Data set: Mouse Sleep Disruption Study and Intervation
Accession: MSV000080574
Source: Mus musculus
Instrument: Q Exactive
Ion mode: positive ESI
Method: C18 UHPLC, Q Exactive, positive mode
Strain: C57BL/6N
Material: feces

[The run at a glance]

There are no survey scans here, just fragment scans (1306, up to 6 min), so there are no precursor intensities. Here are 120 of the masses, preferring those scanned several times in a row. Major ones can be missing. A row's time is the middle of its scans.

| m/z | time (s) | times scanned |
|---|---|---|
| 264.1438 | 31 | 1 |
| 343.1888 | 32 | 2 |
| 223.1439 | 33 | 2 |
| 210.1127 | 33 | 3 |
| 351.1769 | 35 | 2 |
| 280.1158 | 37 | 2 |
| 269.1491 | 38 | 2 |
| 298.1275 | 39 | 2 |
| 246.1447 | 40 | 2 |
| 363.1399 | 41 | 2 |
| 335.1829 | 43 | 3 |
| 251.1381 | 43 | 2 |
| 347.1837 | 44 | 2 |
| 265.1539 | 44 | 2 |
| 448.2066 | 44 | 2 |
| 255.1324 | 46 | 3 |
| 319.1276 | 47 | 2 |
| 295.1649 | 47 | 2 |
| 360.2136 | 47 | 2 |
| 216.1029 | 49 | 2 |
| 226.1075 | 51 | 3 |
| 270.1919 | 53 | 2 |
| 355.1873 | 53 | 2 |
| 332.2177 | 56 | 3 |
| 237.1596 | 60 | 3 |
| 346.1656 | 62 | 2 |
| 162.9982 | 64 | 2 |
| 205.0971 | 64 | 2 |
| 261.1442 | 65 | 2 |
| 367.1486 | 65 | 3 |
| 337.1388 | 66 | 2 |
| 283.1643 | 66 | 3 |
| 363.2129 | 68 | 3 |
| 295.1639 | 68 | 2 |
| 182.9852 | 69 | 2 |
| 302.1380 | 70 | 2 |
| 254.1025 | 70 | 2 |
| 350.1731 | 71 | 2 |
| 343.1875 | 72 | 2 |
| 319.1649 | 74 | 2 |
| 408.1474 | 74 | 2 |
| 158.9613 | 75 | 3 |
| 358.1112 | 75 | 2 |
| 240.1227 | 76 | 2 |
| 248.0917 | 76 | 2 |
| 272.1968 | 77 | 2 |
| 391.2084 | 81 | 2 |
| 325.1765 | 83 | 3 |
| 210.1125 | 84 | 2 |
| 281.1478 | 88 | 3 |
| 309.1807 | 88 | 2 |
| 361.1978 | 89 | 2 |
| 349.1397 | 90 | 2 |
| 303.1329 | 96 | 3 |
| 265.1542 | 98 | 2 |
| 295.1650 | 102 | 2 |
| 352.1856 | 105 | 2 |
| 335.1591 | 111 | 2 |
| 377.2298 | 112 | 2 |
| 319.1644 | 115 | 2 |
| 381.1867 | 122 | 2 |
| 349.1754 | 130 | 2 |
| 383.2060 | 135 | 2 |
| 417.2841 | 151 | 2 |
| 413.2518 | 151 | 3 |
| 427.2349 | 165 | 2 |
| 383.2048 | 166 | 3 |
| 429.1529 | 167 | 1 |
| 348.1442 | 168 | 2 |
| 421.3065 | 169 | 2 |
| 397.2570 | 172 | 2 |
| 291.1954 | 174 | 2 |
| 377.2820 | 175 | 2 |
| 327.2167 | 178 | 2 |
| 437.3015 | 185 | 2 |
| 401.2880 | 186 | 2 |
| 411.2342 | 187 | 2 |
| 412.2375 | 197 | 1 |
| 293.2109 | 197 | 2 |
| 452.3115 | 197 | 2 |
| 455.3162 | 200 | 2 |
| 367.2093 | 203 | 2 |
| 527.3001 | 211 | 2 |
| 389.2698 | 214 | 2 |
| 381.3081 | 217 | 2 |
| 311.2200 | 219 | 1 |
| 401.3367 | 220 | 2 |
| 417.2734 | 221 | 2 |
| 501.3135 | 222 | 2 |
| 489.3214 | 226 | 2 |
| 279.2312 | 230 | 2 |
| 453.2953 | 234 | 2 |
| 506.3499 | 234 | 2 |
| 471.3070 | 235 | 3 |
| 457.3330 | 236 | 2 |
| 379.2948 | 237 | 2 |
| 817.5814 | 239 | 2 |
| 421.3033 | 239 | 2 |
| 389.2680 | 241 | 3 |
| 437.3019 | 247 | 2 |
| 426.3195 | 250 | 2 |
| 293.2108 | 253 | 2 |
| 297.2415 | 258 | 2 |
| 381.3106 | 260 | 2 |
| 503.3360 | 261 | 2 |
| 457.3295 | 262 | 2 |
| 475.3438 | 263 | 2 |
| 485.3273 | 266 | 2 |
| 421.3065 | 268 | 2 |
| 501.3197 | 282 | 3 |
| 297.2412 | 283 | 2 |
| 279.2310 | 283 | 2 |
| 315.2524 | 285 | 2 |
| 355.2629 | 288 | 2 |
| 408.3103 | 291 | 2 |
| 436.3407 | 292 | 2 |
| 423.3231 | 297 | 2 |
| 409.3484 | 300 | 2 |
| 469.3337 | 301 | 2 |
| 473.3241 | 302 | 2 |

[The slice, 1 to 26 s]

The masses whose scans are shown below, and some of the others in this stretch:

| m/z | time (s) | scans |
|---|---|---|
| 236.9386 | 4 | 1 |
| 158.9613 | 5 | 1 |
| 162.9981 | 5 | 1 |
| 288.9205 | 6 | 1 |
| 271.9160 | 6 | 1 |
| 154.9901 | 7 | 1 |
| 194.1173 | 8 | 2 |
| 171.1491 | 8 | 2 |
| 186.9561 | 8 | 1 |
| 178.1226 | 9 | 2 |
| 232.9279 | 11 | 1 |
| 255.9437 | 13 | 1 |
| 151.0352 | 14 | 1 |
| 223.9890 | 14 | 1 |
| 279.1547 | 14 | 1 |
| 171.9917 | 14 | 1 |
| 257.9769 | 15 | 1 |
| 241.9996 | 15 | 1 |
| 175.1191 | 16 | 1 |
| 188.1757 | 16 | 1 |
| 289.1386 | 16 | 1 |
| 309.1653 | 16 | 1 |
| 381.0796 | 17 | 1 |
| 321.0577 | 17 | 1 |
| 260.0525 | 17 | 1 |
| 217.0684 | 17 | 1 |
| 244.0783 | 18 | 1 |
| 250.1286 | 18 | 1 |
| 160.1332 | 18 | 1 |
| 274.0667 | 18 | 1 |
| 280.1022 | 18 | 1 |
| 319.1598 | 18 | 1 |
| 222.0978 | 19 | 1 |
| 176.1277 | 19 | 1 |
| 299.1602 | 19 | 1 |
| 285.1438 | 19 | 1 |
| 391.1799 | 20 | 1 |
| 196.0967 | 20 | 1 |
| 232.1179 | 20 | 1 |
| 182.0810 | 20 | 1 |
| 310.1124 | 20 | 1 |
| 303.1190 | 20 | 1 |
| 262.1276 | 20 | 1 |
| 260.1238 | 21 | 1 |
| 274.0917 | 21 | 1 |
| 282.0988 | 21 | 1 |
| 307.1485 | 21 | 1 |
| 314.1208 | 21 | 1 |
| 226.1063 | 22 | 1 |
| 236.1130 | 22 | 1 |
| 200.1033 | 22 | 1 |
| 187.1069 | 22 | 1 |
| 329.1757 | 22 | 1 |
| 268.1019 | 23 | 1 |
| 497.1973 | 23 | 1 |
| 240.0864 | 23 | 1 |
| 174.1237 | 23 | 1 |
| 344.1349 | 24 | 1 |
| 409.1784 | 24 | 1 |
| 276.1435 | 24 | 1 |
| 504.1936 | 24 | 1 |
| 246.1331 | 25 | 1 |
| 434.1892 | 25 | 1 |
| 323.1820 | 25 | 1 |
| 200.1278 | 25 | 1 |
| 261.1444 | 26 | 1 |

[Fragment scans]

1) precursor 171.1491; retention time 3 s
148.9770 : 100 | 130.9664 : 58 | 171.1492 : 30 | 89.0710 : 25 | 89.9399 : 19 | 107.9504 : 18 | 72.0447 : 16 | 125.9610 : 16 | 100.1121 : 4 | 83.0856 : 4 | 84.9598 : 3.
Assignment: Tentative composition C9H19N2O+. Some main peaks are unassigned, so the spectrum may be mixed.

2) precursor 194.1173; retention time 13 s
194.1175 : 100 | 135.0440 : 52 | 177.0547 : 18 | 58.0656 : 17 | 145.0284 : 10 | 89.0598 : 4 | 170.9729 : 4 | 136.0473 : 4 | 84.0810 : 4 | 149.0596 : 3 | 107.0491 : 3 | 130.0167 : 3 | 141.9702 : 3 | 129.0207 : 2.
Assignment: Tentative composition C11H16NO2+.
Peak formulas, by exact mass:
194.1175 precursor
149.0596 C9H9O2+ (C2H7N lost)
135.0440 C8H7O2+ (C3H9N lost)
107.0491 C7H7O+ (C4H9NO lost)
84.0810 C5H10N+
58.0656 C3H8N+
Possible structures for C11H16NO2 [M]+ (probability):
(4-carboxyphenyl)methyl-trimethylazanium, C[N+](C)(C)Cc1ccc(C(=O)O)cc1 0.16
something else 0.84

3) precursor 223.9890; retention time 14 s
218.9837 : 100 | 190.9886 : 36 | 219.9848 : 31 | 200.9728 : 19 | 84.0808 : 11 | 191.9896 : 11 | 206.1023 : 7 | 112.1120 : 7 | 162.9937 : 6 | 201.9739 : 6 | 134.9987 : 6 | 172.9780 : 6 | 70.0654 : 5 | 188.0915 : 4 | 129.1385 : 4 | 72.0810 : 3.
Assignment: Likely metal adduct ion.

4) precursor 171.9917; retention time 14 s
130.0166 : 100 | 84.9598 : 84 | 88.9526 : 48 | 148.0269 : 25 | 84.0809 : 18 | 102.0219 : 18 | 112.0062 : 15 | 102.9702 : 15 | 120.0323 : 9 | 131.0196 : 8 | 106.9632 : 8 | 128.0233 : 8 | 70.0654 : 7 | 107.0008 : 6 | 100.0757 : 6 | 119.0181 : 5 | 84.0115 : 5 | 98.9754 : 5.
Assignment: Likely inorganic or metal-containing ion. This scan alone may not settle the call.

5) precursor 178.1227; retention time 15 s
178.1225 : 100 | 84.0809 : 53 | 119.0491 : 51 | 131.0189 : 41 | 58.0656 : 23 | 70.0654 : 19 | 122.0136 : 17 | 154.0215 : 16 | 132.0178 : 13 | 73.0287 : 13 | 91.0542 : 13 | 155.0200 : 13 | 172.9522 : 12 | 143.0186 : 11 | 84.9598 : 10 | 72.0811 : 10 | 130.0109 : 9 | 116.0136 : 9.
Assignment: Likely formula C11H15NO ([M+H]+, ion C11H16NO+).

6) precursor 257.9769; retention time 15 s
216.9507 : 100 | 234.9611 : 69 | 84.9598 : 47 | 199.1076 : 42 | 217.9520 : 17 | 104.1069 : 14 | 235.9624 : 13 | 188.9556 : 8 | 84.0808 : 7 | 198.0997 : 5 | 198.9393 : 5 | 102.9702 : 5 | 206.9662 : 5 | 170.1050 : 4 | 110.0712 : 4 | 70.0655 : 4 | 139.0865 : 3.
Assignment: Likely inorganic or metal-containing ion.

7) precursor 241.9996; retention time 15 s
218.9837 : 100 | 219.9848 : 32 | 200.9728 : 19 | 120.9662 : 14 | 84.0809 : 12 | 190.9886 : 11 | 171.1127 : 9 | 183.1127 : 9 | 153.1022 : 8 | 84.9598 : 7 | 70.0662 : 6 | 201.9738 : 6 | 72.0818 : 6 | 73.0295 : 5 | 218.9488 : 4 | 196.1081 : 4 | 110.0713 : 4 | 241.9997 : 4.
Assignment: Likely inorganic or metal-containing ion.

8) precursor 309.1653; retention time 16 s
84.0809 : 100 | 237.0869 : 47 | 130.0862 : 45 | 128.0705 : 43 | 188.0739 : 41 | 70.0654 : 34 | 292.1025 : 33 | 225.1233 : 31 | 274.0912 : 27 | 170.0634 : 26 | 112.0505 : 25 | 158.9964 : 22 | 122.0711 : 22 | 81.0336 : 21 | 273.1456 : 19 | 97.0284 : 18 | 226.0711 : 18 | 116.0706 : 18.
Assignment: Likely formula C12H24N2O7 ([M+H]+, ion C12H25N2O7+).
Peak formulas, by exact mass:
273.1456 C12H21N2O5+ (2 H2O lost)
225.1233 C11H17N2O3+
128.0705 C6H10NO2+
116.0706 C5H10NO2+
97.0284 C5H5O2+
84.0809 C5H10N+
81.0336 C5H5O+
70.0654 C4H8N+
Possible structures for C12H24N2O7 [M+H]+ (probability):
fructosyl-lysine, NC(CCCCNCC(=O)C(O)C(O)C(O)CO)C(=O)O 0.19
NCCCCC(NCC(=O)C(O)C(O)C(O)CO)C(=O)O 0.04
NCCCCC(NCC1(O)OC(CO)C(O)C1O)C(=O)O 0.03
something else 0.74

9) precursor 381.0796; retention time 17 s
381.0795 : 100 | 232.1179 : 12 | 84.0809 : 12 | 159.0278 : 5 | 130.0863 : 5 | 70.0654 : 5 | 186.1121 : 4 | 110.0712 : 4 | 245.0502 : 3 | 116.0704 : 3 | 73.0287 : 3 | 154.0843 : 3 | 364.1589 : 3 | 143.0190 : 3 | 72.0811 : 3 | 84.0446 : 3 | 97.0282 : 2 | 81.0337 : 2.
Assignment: By mass alone: 116.0704 C5H10NO2+, 84.0809 C5H10N+, 84.0446 C4H6NO+, 81.0337 C5H5O+, 73.0287 C3H5O2+, 72.0811 C4H10N+, 70.0654 C4H8N+. Often a marker: 84.0809 (lysine or pipecolate immonium), 84.0446 (glutamate or glutamine fragment), 70.0654 (proline immonium); isomers are possible. Formula: undetermined. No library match.

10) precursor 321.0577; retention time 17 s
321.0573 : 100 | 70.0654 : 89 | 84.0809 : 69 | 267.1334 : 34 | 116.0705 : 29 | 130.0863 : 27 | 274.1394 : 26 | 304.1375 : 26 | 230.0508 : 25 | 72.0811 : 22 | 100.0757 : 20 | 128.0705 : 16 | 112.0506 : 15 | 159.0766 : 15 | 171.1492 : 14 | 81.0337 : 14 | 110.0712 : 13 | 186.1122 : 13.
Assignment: By mass alone: 116.0705 C5H10NO2+, 84.0809 C5H10N+, 81.0337 C5H5O+, 72.0811 C4H10N+, 70.0654 C4H8N+. Often a marker: 84.0809 (lysine or pipecolate immonium), 70.0654 (proline immonium); isomers are possible. Formula: undetermined. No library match.

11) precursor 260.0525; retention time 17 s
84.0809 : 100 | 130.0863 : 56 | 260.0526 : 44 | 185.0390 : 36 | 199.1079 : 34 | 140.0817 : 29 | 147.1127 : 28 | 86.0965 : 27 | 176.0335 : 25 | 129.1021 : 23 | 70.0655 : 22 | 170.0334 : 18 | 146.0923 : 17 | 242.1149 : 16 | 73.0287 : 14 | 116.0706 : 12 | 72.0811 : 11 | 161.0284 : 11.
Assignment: Likely formula C8H15NO6 ([M+K]+, ion C8H15KNO6+). Another ion of the same compound would help confirm this.
Peak formulas, by exact mass:
260.0526 precursor
116.0706 C5H10NO2+
86.0965 C5H12N+
84.0809 C5H10N+
73.0287 C3H5O2+
72.0811 C4H10N+
70.0655 C4H8N+

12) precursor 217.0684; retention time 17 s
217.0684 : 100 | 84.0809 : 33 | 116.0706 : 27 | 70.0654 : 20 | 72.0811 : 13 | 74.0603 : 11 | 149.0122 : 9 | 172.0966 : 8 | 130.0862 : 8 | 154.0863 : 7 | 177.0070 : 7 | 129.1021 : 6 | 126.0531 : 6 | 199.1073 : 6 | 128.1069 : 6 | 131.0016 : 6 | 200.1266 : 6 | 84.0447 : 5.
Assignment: By mass alone: 84.0447 C4H6NO+, 74.0603 C3H8NO+, 70.0654 C4H8N+. Often a marker: 84.0447 (glutamate or glutamine fragment), 70.0654 (proline immonium); isomers are possible. Formula: undetermined. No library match.

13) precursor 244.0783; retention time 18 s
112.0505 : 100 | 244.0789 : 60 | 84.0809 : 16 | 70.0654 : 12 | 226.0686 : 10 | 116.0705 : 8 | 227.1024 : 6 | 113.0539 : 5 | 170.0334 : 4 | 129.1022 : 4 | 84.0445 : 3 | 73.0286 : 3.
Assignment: Appears at about the same time as scan 11, and together they fit one molecule, C8H15NO6, as [M+K]+ there and [M+Na]+ here. That would make the ion C8H15NNaO6+.

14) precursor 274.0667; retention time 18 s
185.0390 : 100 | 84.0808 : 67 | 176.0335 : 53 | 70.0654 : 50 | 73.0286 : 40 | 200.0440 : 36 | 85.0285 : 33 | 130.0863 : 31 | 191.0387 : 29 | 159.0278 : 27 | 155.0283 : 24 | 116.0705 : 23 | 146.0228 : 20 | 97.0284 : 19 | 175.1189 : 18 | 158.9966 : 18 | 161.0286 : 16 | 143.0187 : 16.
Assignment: By mass alone: 116.0705 C5H10NO2+, 85.0285 C4H5O2+, 84.0808 C5H10N+, 73.0286 C3H5O2+, 70.0654 C4H8N+. Often a marker: 84.0808 (lysine or pipecolate immonium), 70.0654 (proline immonium); isomers are possible. Ranked ion formulas (unconfirmed): C12H11F3NO3+, score 0.09. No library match.

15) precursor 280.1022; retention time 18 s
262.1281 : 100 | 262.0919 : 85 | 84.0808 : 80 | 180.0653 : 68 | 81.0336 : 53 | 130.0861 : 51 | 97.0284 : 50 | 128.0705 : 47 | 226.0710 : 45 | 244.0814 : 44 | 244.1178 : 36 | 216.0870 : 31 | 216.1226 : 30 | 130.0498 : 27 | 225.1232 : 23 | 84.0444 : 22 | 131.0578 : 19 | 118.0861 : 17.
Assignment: Tentative composition C10H18NO8+. Another ion of the same compound would help confirm this.
Peak formulas, by exact mass:
262.0919 C10H16NO7+ (H2O lost)
244.0814 C10H14NO6+ (2 H2O lost)
226.0710 C10H12NO5+ (3 H2O lost)
216.0870 C9H14NO5+ (CH2O2 + H2O lost)
180.0653 C9H10NO3+
130.0498 C5H8NO3+
128.0705 C6H10NO2+
118.0861 C5H12NO2+
97.0284 C5H5O2+
84.0808 C5H10N+
84.0444 C4H6NO+
81.0336 C5H5O+

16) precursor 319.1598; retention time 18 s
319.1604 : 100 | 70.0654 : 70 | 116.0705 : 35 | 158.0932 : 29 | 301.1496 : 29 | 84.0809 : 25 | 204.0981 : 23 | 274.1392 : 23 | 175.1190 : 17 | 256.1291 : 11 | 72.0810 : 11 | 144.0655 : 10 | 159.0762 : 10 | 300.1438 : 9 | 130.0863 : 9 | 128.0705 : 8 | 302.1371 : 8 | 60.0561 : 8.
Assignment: Likely formula C12H22N4O6 ([M+H]+, ion C12H23N4O6+).
Peak formulas, by exact mass:
319.1604 precursor
301.1496 C12H21N4O5+ (H2O lost)
300.1438 C12H20N4O5+•
274.1392 C11H20N3O5+ (CH3NO lost)
256.1291 C11H18N3O4+ (CH5NO2 lost)
204.0981 C7H14N3O4+
175.1190 C6H15N4O2+
159.0762 C6H11N2O3+
158.0932 C6H12N3O2+
144.0655 C6H10NO3+
128.0705 C6H10NO2+
116.0705 C5H10NO2+
84.0809 C5H10N+
72.0810 C4H10N+
70.0654 C4H8N+

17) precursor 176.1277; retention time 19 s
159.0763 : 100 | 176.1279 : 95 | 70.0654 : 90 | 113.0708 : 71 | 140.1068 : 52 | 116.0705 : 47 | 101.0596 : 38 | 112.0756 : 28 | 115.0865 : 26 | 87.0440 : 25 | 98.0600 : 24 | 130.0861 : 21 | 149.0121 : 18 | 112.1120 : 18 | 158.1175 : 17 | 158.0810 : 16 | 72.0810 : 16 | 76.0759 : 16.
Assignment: Likely formula C8H17NO3 ([M+H]+, ion C8H18NO3+).
Peak formulas, by exact mass:
176.1279 precursor
158.1175 C8H16NO2+ (H2O lost)
140.1068 C8H14NO+ (2 H2O lost)
116.0705 C5H10NO2+ (C3H8O lost)
112.1120 C7H14N+ (CH2O2 + H2O lost)
112.0756 C6H10NO+
101.0596 C5H9O2+ (C3H9NO lost)
98.0600 C5H8NO+
87.0440 C4H7O2+ (C4H11NO lost)
76.0759 C3H10NO+
72.0810 C4H10N+
70.0654 C4H8N+
Possible structures for C8H17NO3 [M+H]+ (probability):
5-(2-hydroxypropylamino)pentanoic acid, CC(O)CNCCCCC(=O)O 0.24
5-(3-hydroxypropylamino)pentanoic acid, O=C(O)CCCCNCCCO 0.04
something else 0.72

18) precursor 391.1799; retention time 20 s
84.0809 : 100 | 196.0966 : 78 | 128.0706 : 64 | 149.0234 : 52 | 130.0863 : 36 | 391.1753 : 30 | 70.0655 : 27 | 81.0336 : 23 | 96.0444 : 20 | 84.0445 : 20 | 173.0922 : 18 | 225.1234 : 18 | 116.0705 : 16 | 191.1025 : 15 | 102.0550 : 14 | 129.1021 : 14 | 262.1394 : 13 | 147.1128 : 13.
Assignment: Losses from the precursor: C5H7NO3 to 262.1394. By mass alone: 147.1128 C6H15N2O2+, 116.0705 C5H10NO2+, 102.0550 C4H8NO2+, 84.0809 C5H10N+, 84.0445 C4H6NO+, 70.0655 C4H8N+. Often a marker: 84.0809 (lysine or pipecolate immonium), 84.0445 (glutamate or glutamine fragment), 70.0655 (proline immonium); isomers are possible. Ranked ion formulas (unconfirmed): C17H32N2O4PS+, score 0.20; C15H27N4O8+, score 0.17. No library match.

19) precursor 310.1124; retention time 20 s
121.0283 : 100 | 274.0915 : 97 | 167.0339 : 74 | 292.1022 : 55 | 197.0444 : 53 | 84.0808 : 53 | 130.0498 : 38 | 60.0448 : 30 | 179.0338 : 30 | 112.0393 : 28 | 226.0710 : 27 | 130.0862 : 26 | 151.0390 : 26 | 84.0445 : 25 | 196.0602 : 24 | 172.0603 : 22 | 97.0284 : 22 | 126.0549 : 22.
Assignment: Tentatively N-acetylneuraminate, CC(=O)NC1C(O)CC(O)(C(=O)O)OC1C(O)C(O)CO (C11H19NO9, [M+H]+). Class: Organooxygen compounds.
Peak formulas, by exact mass:
292.1022 C11H18NO8+ (H2O lost)
274.0915 C11H16NO7+ (2 H2O lost)
226.0710 C10H12NO5+
197.0444 C9H9O5+
196.0602 C9H10NO4+
179.0338 C9H7O4+
172.0603 C7H10NO4+
167.0339 C8H7O4+
151.0390 C8H7O3+
130.0498 C5H8NO3+
126.0549 C6H8NO2+
121.0283 C7H5O2+
112.0393 C5H6NO2+
97.0284 C5H5O2+
84.0808 C5H10N+
84.0445 C4H6NO+
60.0448 C2H6NO+
Possible structures for C11H19NO9 [M+H]+ (probability):
N-acetylneuraminate, CC(=O)NC1C(O)CC(O)(C(=O)O)OC1C(O)C(O)CO 0.62
Aceneuramic acid, CC(=O)NC(C(O)CC(=O)C(=O)O)C(O)C(O)C(O)CO 0.08
CC(=O)NC(C(O)C(O)CO)C1OC(O)(C(=O)O)CC1O 0.04
CC(=O)NC1C(O)CC2(OC1C(O)C(O)CO)OC2(O)O 0.03
something else 0.23

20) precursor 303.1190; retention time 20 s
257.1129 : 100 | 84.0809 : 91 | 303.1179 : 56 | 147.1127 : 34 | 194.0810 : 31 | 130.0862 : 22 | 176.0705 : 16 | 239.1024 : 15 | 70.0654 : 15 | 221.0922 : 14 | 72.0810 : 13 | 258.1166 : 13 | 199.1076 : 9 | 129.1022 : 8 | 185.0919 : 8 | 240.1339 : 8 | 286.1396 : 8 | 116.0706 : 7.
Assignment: Likely formula C12H18N2O7 ([M+H]+, ion C12H19N2O7+). Class: Carboxylic acids and derivatives.
Peak formulas, by exact mass:
303.1179 precursor
257.1129 C11H17N2O5+ (CH2O2 lost)
239.1024 C11H15N2O4+ (CH2O2 + H2O lost)
221.0922 C11H13N2O3+
199.1076 C9H15N2O3+
194.0810 C10H12NO3+
185.0919 C8H13N2O3+
176.0705 C10H10NO2+
147.1127 C6H15N2O2+
129.1022 C6H13N2O+
116.0706 C5H10NO2+
84.0809 C5H10N+
72.0810 C4H10N+
70.0654 C4H8N+

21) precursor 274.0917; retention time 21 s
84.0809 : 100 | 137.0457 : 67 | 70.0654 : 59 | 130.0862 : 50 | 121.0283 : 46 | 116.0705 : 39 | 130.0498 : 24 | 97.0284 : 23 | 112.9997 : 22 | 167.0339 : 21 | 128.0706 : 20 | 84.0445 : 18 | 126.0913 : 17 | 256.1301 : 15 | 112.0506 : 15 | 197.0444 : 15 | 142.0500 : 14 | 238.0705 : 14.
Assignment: Elutes with scan 19, and together they fit one molecule, C11H19NO9, as [M+H]+ there and [M+H-2H2O]+ here. So this ion is probably C11H16NO7+.
Peak formulas, by exact mass:
238.0705 C11H12NO5+ (2 H2O lost)
197.0444 C9H9O5+ (C2H7NO2 lost)
167.0339 C8H7O4+
142.0500 C6H8NO3+
130.0498 C5H8NO3+
128.0706 C6H10NO2+
126.0913 C7H12NO+
121.0283 C7H5O2+
116.0705 C5H10NO2+
97.0284 C5H5O2+
84.0809 C5H10N+
84.0445 C4H6NO+
70.0654 C4H8N+

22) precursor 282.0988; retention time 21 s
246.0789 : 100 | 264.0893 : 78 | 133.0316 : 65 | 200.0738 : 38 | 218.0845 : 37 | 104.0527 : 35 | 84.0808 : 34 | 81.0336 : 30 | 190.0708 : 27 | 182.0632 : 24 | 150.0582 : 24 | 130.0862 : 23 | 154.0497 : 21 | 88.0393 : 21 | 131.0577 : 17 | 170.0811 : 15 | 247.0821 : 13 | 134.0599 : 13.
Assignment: Likely formula C10H19NO6S ([M+H]+, ion C10H20NO6S+).
Peak formulas, by exact mass:
264.0893 C10H18NO5S+ (H2O lost)
246.0789 C10H16NO4S+ (2 H2O lost)
218.0845 C9H16NO3S+ (CH2O2 + H2O lost)
200.0738 C9H14NO2S+
190.0708 C7H12NO5+ (C3H8OS lost)
182.0632 C9H12NOS+
170.0811 C8H12NO3+
154.0497 C7H8NO3+
150.0582 C5H12NO2S+
134.0599 C8H8NO+
133.0316 C5H9O2S+
104.0527 C4H10NS+
88.0393 C3H6NO2+
84.0808 C5H10N+
81.0336 C5H5O+
Possible structures for C10H19NO6S [M+H]+ (probability):
CSCCC(NCC(=O)C(O)C(O)CO)C(=O)O 0.12
something else 0.88

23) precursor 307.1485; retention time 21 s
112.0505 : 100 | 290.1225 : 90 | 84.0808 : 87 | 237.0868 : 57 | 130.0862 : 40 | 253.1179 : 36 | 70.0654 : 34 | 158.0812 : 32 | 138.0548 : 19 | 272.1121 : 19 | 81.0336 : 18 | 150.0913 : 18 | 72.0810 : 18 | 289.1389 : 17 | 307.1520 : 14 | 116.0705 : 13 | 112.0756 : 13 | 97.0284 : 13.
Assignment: Likely formula C12H22N2O7 ([M+H]+, ion C12H23N2O7+). Class: Carboxylic acids and derivatives.
Peak formulas, by exact mass:
307.1520 precursor
290.1225 C12H20NO7+ (NH3 lost)
289.1389 C12H21N2O6+ (H2O lost)
272.1121 C12H18NO6+ (H2O + NH3 lost)
253.1179 C12H17N2O4+ (3 H2O lost)
237.0868 C11H13N2O4+
158.0812 C7H12NO3+
150.0913 C9H12NO+
138.0548 C7H8NO2+
116.0705 C5H10NO2+
112.0756 C6H10NO+
97.0284 C5H5O2+
84.0808 C5H10N+
81.0336 C5H5O+
72.0810 C4H10N+
70.0654 C4H8N+

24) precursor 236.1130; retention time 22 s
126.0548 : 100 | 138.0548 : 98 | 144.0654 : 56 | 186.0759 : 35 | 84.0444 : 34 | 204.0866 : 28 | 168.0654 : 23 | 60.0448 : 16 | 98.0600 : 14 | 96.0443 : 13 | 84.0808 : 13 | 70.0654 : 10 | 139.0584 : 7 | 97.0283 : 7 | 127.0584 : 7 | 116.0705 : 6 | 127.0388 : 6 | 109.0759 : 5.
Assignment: Likely Methyl 2-acetamido-2-deoxy-glucopyranoside, COC1OC(CO)C(O)C(O)C1NC(C)=O or a close isomer (C9H17NO6, [M+H]+). Class: Organooxygen compounds.
Peak formulas, by exact mass:
204.0866 C8H14NO5+ (CH4O lost)
186.0759 C8H12NO4+
168.0654 C8H10NO3+
144.0654 C6H10NO3+ (C3H8O3 lost)
138.0548 C7H8NO2+
127.0388 C6H7O3+
126.0548 C6H8NO2+
116.0705 C5H10NO2+
98.0600 C5H8NO+
97.0283 C5H5O2+
96.0443 C5H6NO+
84.0808 C5H10N+
84.0444 C4H6NO+
70.0654 C4H8N+
60.0448 C2H6NO+
Possible structures for C9H17NO6 [M+H]+ (probability):
Methyl 2-acetamido-2-deoxy-glucopyranoside, COC1OC(CO)C(O)C(O)C1NC(C)=O 0.29
COC1OC(CO)C(O)C(NC(C)=O)C1O 0.04
COC1OC(C(O)CO)C(O)C1NC(C)=O 0.03
something else 0.64

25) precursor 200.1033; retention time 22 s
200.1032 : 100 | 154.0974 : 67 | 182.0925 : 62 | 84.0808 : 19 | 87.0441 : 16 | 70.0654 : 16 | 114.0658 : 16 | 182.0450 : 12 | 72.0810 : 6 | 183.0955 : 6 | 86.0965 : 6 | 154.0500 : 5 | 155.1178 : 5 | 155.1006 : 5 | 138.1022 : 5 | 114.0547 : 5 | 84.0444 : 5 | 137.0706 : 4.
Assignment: Likely formula C8H13N3O3 ([M+H]+, ion C8H14N3O3+).
Peak formulas, by exact mass:
200.1032 precursor
182.0925 C8H12N3O2+ (H2O lost)
154.0974 C7H12N3O+ (CH2O2 lost)
154.0500 C7H8NO3+ (CH6N2 lost)
138.1022 C7H12N3+ (CH2O3 lost)
137.0706 C7H9N2O+ (CH5NO2 lost)
114.0658 C4H8N3O+ (C4H6O2 lost)
114.0547 C5H8NO2+ (C3H6N2O lost)
87.0441 C4H7O2+
86.0965 C5H12N+
84.0808 C5H10N+
84.0444 C4H6NO+
72.0810 C4H10N+
70.0654 C4H8N+

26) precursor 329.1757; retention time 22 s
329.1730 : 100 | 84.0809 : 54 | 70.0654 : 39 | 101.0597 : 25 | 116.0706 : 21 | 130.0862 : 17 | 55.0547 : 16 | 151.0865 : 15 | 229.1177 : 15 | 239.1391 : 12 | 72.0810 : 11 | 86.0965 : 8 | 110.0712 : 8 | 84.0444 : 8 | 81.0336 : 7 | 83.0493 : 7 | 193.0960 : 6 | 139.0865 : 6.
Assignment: By mass alone: 116.0706 C5H10NO2+, 86.0965 C5H12N+, 84.0809 C5H10N+, 84.0444 C4H6NO+, 83.0493 C5H7O+, 72.0810 C4H10N+, 70.0654 C4H8N+, 55.0547 C4H7+. Often a marker: 86.0965 (leucine or isoleucine immonium), 84.0809 (lysine or pipecolate immonium), 70.0654 (proline immonium); isomers are possible. Formula: undetermined. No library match.

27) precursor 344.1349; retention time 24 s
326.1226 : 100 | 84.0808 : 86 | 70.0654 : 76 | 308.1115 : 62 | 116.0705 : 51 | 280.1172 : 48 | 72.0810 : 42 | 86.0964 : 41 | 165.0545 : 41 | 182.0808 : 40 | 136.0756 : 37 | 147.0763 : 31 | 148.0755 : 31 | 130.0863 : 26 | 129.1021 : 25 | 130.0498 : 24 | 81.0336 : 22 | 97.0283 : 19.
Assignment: Likely N-Fructosyl tyrosine, O=C(O)C(Cc1ccc(O)cc1)NCC1(O)OC(CO)C(O)C1O or a close isomer (C15H21NO8, [M+H]+). Class: Carboxylic acids and derivatives.
Peak formulas, by exact mass:
326.1226 C15H20NO7+ (H2O lost)
308.1115 C15H18NO6+ (2 H2O lost)
280.1172 C14H18NO5+ (CH2O2 + H2O lost)
182.0808 C9H12NO3+
165.0545 C9H9O3+
148.0755 C9H10NO+
136.0756 C8H10NO+
130.0498 C5H8NO3+
116.0705 C5H10NO2+
97.0283 C5H5O2+
86.0964 C5H12N+
84.0808 C5H10N+
81.0336 C5H5O+
72.0810 C4H10N+
70.0654 C4H8N+
Possible structures for C15H21NO8 [M+H]+ (probability):
N-Fructosyl tyrosine, O=C(O)C(Cc1ccc(O)cc1)NCC1(O)OC(CO)C(O)C1O 0.26
N-(1-deoxy-fructopyranos-1-yl)-tyrosine betaine, O=C(O)C(Cc1ccc(O)cc1)NCC1(O)OCC(O)C(O)C1O 0.15
O=C(O)C(Cc1ccc(O)cc1)NCC(=O)C(O)C(O)C(O)CO 0.03
something else 0.56

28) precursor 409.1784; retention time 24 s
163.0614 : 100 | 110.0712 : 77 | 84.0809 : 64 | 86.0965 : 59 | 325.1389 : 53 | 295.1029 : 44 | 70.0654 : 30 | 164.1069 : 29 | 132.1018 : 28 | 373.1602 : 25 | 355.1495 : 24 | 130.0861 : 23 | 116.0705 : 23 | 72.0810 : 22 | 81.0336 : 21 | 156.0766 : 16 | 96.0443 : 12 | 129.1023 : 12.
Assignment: By mass alone: 116.0705 C5H10NO2+, 86.0965 C5H12N+, 84.0809 C5H10N+, 72.0810 C4H10N+, 70.0654 C4H8N+. Often a marker: 86.0965 (leucine or isoleucine immonium), 84.0809 (lysine or pipecolate immonium), 70.0654 (proline immonium); isomers are possible. Formula: undetermined. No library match.

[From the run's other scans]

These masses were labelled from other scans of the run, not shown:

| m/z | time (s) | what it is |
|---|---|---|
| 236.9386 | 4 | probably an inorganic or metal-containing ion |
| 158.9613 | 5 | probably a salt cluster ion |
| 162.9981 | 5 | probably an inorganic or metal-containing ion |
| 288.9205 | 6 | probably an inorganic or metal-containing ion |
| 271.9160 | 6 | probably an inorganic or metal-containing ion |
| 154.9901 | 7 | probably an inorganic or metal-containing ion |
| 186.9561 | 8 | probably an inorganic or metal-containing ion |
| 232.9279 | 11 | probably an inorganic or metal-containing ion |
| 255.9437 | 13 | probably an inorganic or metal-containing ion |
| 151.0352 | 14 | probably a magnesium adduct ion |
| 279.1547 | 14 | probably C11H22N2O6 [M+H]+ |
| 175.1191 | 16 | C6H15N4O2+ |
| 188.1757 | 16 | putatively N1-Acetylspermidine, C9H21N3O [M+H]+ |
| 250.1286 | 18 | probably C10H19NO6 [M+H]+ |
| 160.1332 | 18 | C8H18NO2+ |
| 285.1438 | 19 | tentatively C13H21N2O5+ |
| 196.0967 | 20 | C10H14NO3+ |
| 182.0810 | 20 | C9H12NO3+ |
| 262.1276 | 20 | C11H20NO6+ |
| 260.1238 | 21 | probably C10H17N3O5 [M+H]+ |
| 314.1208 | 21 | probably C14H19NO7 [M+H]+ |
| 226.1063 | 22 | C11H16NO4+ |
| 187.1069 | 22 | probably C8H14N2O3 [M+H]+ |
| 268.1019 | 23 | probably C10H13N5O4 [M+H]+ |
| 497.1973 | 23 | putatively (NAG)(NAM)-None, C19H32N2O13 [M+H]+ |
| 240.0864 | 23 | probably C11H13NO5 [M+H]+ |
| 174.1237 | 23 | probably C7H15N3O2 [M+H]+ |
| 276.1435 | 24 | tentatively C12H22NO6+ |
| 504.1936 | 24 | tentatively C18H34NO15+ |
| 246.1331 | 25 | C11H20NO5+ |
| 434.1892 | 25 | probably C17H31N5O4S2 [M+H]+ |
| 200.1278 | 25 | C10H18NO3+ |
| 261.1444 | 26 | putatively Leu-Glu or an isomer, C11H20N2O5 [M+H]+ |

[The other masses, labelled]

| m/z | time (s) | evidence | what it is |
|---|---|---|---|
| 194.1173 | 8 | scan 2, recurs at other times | tentatively C11H16NO2+ (perhaps background, or a peak's tail) |
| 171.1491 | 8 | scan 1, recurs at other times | tentatively C9H19N2O+ (the spectrum may be mixed) (perhaps background, or a peak's tail) |
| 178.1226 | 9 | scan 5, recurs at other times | probably C11H15NO [M+H]+ (perhaps background, or a peak's tail) |
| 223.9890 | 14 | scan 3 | probably a metal adduct ion |
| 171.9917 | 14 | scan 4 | probably an inorganic or metal-containing ion |
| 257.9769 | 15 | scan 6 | probably an inorganic or metal-containing ion |
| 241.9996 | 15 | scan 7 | probably an inorganic or metal-containing ion |
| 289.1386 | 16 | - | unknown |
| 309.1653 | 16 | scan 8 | probably C12H24N2O7 [M+H]+ |
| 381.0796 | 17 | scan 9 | unknown |
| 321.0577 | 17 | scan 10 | unknown |
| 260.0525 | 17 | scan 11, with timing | probably [M+K]+ of the molecule that gives 244.0783 (C8H15NO6) |
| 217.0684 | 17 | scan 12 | unknown |
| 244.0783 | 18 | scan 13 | probably C8H15NO6 [M+Na]+ |
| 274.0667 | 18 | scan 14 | unknown |
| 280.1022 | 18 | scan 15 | tentatively C10H18NO8+ |
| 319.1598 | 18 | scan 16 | probably C12H22N4O6 [M+H]+ |
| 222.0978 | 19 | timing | probably [M+H]+ of the molecule that gives 244.0783 (C8H15NO6) |
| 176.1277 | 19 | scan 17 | probably C8H17NO3 [M+H]+ |
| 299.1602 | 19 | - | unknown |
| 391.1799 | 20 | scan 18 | unknown |
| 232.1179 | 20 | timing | probably [M+H-H2O]+ of the molecule that gives 250.1286 (C10H19NO6) |
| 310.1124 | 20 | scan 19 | tentatively N-acetylneuraminate, C11H19NO9 [M+H]+ |
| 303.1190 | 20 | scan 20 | probably C12H18N2O7 [M+H]+ |
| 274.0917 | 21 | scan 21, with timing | probably [M+H-2H2O]+ of the molecule that gives 310.1124 (tentatively N-acetylneuraminate) |
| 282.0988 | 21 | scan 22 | probably C10H19NO6S [M+H]+ |
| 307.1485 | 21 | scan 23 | probably C12H22N2O7 [M+H]+ |
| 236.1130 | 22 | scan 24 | likely Methyl 2-acetamido-2-deoxy-glucopyranoside or an isomer, C9H17NO6 [M+H]+ |
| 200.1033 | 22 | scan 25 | probably C8H13N3O3 [M+H]+ |
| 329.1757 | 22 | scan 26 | unknown |
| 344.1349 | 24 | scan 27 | likely N-Fructosyl tyrosine or an isomer, C15H21NO8 [M+H]+ |
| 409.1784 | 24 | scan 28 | unknown |
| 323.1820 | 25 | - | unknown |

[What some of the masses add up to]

- At 18 s, 3 masses probably come from one molecule, C8H15NO6: 244.0783 [M+Na]+, 222.0978 [M+H]+ and 260.0525 [M+K]+.
- At 18 s, 2 masses probably come from one molecule, C10H19NO6: 250.1286 [M+H]+ and 232.1179 [M+H-H2O]+.
- At 20 s, 2 masses probably come from one molecule, tentatively N-acetylneuraminate (C11H19NO9): 310.1124 [M+H]+ and 274.0917 [M+H-2H2O]+.